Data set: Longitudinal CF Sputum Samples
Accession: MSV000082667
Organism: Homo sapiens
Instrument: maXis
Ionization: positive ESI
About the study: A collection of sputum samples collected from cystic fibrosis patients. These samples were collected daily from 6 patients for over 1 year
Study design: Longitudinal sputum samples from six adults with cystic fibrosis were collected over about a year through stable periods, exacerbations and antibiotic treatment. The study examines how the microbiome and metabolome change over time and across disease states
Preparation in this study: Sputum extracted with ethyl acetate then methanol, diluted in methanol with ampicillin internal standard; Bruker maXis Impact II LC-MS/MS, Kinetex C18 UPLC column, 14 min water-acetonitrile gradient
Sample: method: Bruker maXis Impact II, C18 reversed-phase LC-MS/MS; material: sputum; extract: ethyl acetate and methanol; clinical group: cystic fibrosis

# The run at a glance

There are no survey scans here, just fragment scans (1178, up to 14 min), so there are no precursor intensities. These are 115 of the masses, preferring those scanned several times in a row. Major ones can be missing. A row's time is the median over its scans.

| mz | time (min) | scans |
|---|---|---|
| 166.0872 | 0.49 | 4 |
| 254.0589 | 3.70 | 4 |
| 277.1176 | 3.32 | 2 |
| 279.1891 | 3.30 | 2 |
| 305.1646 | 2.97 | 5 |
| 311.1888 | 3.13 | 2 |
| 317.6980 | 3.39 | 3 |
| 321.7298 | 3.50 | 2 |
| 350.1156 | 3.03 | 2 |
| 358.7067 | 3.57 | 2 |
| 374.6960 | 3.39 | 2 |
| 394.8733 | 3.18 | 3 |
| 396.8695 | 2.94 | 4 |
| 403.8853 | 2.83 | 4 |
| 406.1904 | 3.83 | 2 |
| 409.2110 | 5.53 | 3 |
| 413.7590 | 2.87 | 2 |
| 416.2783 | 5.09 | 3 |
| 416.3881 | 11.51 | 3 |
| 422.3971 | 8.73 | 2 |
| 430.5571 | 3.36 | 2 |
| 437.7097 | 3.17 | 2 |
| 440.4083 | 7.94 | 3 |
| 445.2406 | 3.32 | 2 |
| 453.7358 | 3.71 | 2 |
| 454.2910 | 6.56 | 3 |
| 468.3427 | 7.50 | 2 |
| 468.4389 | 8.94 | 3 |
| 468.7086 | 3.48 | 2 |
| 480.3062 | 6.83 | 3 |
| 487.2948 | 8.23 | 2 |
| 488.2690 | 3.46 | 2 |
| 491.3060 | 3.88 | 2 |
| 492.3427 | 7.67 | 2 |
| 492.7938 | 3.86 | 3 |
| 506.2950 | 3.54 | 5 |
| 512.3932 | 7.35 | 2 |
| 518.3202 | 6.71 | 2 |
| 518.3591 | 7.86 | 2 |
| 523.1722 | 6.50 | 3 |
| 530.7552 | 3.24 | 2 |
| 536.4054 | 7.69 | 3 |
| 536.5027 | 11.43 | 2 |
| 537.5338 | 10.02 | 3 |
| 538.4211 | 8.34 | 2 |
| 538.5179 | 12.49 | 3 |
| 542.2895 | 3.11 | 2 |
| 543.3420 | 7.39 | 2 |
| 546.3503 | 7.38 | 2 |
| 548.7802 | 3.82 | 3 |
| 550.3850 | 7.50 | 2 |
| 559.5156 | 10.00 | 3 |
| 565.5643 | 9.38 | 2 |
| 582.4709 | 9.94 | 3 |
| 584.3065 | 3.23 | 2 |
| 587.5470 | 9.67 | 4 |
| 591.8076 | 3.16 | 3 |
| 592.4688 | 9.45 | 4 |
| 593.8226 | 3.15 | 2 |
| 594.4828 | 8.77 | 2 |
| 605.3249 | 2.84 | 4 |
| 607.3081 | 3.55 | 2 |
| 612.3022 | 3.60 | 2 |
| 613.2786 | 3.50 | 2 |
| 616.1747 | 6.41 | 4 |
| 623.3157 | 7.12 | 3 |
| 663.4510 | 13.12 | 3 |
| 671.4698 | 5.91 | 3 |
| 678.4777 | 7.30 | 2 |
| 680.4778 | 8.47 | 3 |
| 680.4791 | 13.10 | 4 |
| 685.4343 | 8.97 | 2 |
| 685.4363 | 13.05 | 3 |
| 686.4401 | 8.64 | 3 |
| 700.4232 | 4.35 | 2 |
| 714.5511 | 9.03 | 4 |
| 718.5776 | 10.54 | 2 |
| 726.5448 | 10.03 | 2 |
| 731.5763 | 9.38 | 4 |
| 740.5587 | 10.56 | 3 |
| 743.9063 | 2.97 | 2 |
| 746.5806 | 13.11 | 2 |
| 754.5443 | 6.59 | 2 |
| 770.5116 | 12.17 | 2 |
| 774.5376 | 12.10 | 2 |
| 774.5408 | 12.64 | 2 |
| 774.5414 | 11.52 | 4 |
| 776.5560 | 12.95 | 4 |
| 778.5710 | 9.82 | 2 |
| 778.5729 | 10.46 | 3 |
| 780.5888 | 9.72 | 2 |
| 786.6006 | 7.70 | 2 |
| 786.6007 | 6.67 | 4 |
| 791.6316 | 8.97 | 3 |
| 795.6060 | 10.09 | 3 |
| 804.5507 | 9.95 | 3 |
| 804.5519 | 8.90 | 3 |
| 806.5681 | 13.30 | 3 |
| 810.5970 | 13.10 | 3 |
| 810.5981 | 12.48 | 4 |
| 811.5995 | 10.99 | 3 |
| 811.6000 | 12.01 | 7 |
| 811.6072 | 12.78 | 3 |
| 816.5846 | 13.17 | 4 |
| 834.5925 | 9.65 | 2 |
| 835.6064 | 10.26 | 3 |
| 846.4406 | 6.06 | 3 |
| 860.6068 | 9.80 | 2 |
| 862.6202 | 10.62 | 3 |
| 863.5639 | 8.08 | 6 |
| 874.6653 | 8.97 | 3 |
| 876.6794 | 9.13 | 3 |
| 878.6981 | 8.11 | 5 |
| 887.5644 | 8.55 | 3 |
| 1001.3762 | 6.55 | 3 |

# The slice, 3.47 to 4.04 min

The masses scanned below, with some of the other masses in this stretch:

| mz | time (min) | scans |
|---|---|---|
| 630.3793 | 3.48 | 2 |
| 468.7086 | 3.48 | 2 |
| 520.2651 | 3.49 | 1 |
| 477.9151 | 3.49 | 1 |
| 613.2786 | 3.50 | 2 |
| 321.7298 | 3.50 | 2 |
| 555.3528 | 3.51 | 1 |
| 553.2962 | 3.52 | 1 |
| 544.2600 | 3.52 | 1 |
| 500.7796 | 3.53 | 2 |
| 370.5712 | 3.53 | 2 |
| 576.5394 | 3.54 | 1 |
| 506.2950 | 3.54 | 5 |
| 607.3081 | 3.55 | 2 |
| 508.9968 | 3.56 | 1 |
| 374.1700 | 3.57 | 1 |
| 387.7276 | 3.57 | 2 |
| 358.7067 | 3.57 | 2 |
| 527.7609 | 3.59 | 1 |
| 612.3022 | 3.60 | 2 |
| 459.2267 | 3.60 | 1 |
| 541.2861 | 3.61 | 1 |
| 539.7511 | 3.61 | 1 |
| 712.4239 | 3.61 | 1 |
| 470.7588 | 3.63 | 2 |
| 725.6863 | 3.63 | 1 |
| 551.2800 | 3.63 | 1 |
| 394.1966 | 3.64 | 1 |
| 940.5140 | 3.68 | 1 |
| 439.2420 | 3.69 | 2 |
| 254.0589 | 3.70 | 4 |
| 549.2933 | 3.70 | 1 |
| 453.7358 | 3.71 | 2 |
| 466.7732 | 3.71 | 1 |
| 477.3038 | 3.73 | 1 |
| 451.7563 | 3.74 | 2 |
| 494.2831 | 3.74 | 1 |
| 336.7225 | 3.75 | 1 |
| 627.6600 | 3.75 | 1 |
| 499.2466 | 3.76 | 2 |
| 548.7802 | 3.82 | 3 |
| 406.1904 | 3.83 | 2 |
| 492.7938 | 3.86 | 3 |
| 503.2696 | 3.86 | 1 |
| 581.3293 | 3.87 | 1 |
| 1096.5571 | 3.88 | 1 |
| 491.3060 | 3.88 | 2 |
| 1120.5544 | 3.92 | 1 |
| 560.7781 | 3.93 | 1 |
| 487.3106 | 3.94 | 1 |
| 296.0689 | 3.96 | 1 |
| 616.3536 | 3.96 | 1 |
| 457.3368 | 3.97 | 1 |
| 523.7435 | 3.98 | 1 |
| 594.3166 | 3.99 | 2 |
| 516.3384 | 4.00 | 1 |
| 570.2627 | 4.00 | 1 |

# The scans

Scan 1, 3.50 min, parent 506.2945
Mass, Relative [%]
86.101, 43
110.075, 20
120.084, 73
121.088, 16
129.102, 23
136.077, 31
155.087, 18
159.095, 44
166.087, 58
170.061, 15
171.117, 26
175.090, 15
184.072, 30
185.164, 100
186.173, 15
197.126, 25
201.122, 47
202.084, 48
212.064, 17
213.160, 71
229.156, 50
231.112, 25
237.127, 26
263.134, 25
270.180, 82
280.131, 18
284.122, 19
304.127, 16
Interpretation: Ion formula probably C25H40N5O6+. A better scan would help confirm this.
Annotated peaks:
- 129.102 C6H13N2O+
- 166.087 C9H12NO2+
- 170.061 C11H8NO+
- 171.117 C13H15+
- 185.164 C10H21N2O+
- 213.160 C11H21N2O2+
- 229.156 C14H19N3+•
- 231.112 C13H15N2O2+
- 237.127 C17H17O+
- 263.134 C9H19N4O5+
- 270.180 C13H24N3O3+
- 280.131 C15H20O5+•
- 304.127 C10H18N5O6+

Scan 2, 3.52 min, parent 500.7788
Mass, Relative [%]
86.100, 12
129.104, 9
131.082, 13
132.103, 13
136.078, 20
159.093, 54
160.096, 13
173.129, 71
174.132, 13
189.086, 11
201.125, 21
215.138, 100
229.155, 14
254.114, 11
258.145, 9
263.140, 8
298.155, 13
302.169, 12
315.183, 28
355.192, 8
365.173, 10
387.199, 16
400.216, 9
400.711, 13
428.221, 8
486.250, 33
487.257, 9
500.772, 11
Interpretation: By mass alone: 131.082 C5H11N2O2+. No confident formula. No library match.

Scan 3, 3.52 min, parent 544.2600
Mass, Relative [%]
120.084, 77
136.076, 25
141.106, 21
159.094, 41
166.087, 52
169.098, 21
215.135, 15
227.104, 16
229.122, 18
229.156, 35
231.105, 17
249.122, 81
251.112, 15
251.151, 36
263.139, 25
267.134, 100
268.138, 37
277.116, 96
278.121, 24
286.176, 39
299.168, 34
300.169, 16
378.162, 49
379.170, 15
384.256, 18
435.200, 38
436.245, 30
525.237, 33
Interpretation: By mass alone: 136.076 C8H10NO+. No confident formula. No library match.

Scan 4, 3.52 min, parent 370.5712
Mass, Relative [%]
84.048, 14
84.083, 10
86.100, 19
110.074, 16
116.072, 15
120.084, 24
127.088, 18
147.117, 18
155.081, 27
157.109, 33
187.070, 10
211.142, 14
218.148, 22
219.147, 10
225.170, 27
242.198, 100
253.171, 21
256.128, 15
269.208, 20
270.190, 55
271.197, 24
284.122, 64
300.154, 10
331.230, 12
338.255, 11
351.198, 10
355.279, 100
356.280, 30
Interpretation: By mass alone: 147.117 C11H15+. No confident formula. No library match.

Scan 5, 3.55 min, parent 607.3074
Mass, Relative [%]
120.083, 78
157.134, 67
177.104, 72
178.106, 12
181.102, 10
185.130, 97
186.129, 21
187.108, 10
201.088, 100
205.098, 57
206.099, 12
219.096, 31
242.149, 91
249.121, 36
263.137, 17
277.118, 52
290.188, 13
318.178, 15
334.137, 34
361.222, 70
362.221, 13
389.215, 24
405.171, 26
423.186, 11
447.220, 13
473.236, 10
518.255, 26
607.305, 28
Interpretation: C28H43N6O9+; most likely C28H42N6O9 as [M+H]+. No structure assigned.
Candidates for C28H42N6O9 [M+H]+, with the chance of each:
- CC(C)CC(NC(=O)C(C)N)C(=O)NCC(=O)NC(Cc1ccccc1)C(=O)NC(CCC(=O)O)C(=O)NC(C)C(=O)O (in silico): 11%
- none of these: 89%
Annotated peaks:
- 157.134 C8H17N2O+
- 185.130 C9H17N2O2+
- 186.129 C13H16N+
- 187.108 C8H15N2O3+
- 205.098 C11H13N2O2+
- 242.149 C11H20N3O3+
- 318.178 C12H24N5O5+
- 334.137 C11H20N5O7+
- 423.186 C19H27N4O7+ loss of C9H16N2O2
- 447.220 C17H31N6O8+ loss of C11H12O
- 473.236 C19H33N6O8+ loss of C9H10O
- 607.305 precursor

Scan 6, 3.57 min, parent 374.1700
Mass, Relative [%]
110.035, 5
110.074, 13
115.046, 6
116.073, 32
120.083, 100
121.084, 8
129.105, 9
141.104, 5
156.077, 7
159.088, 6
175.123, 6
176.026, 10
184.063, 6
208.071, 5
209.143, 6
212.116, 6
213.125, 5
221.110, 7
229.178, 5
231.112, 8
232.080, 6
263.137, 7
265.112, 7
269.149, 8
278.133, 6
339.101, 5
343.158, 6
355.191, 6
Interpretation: Ion formula probably C19H24N3O5+. Much of the strong signal is not assigned to this ion.

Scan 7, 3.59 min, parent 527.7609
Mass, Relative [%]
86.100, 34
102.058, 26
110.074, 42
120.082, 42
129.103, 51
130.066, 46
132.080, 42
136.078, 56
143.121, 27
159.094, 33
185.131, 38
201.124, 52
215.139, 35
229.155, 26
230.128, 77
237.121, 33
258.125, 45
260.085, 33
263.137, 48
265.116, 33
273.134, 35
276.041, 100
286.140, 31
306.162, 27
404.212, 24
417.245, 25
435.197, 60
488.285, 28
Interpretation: By mass alone: 132.080 C9H10N+, 120.082 C8H10N+. No confident formula. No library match.

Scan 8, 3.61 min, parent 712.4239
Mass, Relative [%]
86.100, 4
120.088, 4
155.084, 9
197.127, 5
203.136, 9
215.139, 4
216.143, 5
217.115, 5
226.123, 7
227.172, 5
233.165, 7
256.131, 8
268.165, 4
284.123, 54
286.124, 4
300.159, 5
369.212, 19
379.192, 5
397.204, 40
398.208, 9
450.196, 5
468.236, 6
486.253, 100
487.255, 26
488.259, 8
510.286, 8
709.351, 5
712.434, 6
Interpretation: C33H58N7O10+; most likely C33H57N7O10 as [M+H]+. No structure assigned.
Annotated peaks:
- 226.123 C15H16NO+
- 233.165 C14H21N2O+
- 256.131 C12H14N7+
- 300.159 C18H22NO3+
- 397.204 C13H29N6O8+
- 468.236 C22H34N3O8+
- 486.253 C16H36N7O10+

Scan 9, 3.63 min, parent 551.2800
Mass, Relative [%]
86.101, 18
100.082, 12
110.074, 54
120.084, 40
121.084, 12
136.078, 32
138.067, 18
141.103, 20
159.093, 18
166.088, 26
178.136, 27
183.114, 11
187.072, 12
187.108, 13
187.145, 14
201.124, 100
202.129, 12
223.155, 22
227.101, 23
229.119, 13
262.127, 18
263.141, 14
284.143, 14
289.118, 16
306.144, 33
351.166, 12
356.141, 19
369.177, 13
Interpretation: C25H39N6O8+; most likely C25H38N6O8 as [M+H]+. No structure assigned. A better scan would help confirm this.
Annotated peaks:
- 138.067 C6H8N3O+
- 141.103 C7H13N2O+
- 178.136 C12H18O+•
- 183.114 C9H15N2O2+
- 187.108 C8H15N2O3+
- 187.145 C9H19N2O2+
- 201.124 C9H17N2O3+
- 263.141 C17H17N3+•
- 284.143 C21H18N+
- 289.118 C15H17N2O4+
- 351.166 C16H23N4O5+
- 369.177 C16H25N4O6+ loss of C9H14N2O2

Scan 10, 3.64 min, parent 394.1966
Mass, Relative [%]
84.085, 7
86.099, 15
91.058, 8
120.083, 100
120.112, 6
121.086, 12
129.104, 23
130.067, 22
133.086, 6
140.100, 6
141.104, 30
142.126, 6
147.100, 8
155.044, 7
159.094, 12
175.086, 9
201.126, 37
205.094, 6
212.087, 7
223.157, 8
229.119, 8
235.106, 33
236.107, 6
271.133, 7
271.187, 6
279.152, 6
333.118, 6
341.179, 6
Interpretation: Ion formula probably C19H28N3O6+. Much of the strong signal is not assigned to this ion.

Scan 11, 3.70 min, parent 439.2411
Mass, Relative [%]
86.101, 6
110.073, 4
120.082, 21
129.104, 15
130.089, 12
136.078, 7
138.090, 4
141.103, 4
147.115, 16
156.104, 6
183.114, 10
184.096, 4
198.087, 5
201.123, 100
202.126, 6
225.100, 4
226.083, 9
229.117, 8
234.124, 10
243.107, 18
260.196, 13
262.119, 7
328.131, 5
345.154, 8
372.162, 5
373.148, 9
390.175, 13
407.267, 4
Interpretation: Ion formula probably C22H35N2O7+. A better scan would help confirm this.
Annotated peaks:
- 141.103 C7H13N2O+
- 184.096 C9H14NO3+
- 201.123 C9H17N2O3+
- 229.117 C10H17N2O4+
- 234.124 C14H18O3+•

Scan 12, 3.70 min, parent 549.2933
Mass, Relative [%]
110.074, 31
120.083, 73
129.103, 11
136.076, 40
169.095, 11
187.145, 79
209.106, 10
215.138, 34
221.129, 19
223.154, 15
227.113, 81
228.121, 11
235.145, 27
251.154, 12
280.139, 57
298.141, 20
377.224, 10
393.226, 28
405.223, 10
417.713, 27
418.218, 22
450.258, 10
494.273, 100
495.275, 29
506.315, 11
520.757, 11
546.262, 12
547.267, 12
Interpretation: By mass alone: 136.076 C8H10NO+, 129.103 C6H13N2O+. No confident formula. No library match.

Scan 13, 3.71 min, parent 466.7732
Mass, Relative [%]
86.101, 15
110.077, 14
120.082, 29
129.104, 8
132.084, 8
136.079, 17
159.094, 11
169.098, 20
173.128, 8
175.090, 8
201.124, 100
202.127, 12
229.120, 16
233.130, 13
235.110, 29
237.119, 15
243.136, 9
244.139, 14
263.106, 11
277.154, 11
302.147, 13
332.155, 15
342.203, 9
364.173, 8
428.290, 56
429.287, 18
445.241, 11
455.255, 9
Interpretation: By mass alone: 120.082 C8H10N+. No confident formula. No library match.

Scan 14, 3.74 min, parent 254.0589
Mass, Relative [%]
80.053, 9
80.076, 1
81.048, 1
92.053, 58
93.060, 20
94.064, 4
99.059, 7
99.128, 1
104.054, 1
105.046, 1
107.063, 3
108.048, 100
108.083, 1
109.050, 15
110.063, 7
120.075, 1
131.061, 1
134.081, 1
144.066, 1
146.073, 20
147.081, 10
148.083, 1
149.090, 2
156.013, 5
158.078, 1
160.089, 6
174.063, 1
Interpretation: C10H12N3O3S+; most likely C10H11N3O3S as [M+H]+. No structure assigned.

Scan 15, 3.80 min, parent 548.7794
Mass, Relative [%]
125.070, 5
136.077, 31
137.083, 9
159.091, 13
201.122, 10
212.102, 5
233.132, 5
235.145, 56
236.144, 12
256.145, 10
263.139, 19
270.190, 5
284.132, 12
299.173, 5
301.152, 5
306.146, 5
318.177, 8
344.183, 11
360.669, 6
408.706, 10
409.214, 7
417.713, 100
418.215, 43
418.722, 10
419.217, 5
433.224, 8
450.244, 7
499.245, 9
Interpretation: By mass alone: 159.091 C10H11N2+, 136.077 C8H10NO+. No confident formula. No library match.

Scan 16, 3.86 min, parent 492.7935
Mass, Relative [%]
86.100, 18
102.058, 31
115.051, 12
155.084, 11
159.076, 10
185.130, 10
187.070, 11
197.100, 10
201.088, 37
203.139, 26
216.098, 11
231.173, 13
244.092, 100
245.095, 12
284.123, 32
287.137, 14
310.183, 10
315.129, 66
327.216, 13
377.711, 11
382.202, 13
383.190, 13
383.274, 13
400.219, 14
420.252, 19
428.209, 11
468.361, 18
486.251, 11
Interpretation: By mass alone: 159.076 C6H11N2O3+. No confident formula. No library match.

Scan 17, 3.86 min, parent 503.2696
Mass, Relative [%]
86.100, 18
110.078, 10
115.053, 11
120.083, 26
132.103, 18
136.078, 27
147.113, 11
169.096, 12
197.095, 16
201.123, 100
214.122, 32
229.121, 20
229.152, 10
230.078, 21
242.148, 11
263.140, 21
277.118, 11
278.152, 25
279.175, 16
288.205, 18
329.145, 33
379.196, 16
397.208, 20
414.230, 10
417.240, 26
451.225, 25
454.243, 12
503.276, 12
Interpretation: By mass alone: 147.113 C6H15N2O2+, 132.103 C6H14NO2+. No confident formula. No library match.

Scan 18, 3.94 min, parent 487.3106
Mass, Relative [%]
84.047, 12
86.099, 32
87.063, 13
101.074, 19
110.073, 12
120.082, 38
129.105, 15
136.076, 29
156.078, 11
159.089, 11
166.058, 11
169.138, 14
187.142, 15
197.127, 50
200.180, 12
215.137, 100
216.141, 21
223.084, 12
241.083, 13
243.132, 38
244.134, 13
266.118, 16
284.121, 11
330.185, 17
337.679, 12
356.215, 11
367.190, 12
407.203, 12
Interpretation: Ion formula probably C23H43N4O7+. A better scan would help confirm this.

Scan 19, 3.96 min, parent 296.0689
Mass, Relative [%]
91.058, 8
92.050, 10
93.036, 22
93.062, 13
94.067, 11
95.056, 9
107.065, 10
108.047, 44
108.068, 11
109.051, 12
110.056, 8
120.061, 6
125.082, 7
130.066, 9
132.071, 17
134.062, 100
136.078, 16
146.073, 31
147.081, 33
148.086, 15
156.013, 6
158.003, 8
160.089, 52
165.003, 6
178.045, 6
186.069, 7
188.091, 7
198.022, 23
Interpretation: [M+H]+ of C12H13N3O4S, probably Acetyl-sulfamethoxazole, CC(=O)Nc1ccc(S(=O)(=O)Nc2cc(C)on2)cc1.

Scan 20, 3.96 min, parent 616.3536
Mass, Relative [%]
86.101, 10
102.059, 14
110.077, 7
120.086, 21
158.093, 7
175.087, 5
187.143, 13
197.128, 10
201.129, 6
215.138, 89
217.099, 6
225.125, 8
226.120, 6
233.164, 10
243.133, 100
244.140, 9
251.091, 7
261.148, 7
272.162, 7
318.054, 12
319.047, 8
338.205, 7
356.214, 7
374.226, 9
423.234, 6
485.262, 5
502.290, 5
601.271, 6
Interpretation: Ion formula probably C28H50N5O10+. A better scan would help confirm this.
Annotated peaks:
- 158.093 C6H12N3O2+
- 175.087 C10H11N2O+
- 197.128 C10H17N2O2+
- 215.138 C10H19N2O3+
- 233.164 C14H21N2O+
- 243.133 C11H19N2O4+
- 244.140 C9H18N5O3+
- 251.091 C13H15O5+
- 261.148 C16H21O3+
- 272.162 C12H22N3O4+
- 356.214 C12H30N5O7+
- 374.226 C12H32N5O8+
- 423.234 C18H35N2O9+ loss of C10H15N3O
- 502.290 C27H40N3O6+

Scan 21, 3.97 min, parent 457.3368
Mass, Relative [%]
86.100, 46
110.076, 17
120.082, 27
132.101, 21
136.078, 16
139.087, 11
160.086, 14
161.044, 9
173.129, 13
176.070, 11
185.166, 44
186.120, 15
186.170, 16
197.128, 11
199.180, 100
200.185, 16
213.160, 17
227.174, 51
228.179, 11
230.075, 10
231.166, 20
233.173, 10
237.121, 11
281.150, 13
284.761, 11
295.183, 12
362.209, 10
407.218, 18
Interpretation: Ion formula probably C23H45N4O5+.
Annotated peaks:
- 120.082 C8H10N+
- 132.101 C6H14NO2+
- 139.087 C7H11N2O+
- 161.044 C6H9O5+
- 173.129 C8H17N2O2+
- 185.166 C10H21N2O+
- 197.128 C10H17N2O2+
- 199.180 C11H23N2O+
- 213.160 C11H21N2O2+
- 227.174 C12H23N2O2+

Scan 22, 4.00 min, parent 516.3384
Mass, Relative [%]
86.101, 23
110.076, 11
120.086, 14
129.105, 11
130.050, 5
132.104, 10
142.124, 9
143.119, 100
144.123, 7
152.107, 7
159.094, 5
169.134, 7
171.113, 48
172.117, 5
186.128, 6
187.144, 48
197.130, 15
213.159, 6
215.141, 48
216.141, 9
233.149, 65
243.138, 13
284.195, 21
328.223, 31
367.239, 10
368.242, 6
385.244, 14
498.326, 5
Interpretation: C24H46N5O7+; most likely C24H45N5O7 as [M+H]+. No structure assigned. Likely class: Carboxylic acids and derivatives.
Annotated peaks:
- 130.050 C5H8NO3+
- 152.107 C9H14NO+
- 169.134 C9H17N2O+
- 171.113 C8H15N2O2+
- 186.128 C13H16N+
- 187.144 C9H19N2O2+
- 215.141 C13H17N3+•
- 233.149 C10H21N2O4+
- 243.138 C16H19O2+
- 328.223 C16H30N3O4+ loss of C8H16N2O3
- 367.239 C23H31N2O2+
- 368.242 C20H34NO5+ loss of C4H12N4O2
- 385.244 C18H33N4O5+ loss of C6H13NO2

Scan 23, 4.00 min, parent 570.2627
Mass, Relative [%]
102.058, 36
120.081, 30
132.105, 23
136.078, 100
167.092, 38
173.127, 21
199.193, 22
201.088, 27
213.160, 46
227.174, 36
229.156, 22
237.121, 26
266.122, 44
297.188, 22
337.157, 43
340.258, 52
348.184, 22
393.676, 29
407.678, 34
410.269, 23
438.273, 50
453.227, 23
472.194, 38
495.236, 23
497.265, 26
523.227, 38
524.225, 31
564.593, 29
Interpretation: Losses from the precursor: C2H6O to 524.225. By mass alone: 120.081 C8H10N+. No confident formula. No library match.

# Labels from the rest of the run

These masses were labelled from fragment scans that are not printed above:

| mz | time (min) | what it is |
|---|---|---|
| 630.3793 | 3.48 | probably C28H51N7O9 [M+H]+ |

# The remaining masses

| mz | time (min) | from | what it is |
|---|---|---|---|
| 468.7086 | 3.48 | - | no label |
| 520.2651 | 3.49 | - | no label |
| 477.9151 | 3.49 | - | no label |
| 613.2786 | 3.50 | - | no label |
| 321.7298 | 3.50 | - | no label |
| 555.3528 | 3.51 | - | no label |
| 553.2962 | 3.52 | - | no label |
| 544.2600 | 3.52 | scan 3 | no label |
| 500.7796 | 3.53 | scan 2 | no label |
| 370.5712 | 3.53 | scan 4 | no label |
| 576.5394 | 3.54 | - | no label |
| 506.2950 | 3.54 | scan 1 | tentatively C25H40N5O6+ |
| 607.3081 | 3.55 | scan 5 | probably C28H42N6O9 [M+H]+ |
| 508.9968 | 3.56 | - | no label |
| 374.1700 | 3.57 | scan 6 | tentatively C19H24N3O5+ (the spectrum may be mixed) |
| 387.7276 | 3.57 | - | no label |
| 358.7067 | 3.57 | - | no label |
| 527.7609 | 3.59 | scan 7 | no label |
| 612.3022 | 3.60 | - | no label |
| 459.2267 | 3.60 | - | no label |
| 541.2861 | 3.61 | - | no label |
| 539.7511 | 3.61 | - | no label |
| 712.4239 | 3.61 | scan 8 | probably C33H57N7O10 [M+H]+ |
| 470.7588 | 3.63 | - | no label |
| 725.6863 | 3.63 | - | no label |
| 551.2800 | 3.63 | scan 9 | probably C25H38N6O8 [M+H]+ |
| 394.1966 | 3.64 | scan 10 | tentatively C19H28N3O6+ (the spectrum may be mixed) |
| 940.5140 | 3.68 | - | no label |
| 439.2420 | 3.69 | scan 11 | tentatively C22H35N2O7+ |
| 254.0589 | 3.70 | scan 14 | probably C10H11N3O3S [M+H]+ |
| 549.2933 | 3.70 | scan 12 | no label |
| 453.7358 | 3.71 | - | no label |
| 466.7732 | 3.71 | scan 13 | no label |
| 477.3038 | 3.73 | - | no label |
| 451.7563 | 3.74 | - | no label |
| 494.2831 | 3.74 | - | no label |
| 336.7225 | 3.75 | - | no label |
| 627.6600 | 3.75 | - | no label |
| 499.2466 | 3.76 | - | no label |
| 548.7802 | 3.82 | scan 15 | no label |
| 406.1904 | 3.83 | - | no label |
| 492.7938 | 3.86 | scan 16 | no label |
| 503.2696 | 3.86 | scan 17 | no label |
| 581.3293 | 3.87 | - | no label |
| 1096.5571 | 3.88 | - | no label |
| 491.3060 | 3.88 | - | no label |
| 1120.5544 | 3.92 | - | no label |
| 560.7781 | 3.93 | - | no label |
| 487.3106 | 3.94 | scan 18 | tentatively C23H43N4O7+ |
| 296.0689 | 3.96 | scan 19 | likely Acetyl-sulfamethoxazole, C12H13N3O4S [M+H]+ |
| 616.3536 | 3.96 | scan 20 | tentatively C28H50N5O10+ |
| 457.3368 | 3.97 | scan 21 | tentatively C23H45N4O5+ |
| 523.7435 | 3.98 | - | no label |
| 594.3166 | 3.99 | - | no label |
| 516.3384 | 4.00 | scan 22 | probably C24H45N5O7 [M+H]+ |
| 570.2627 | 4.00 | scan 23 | no label |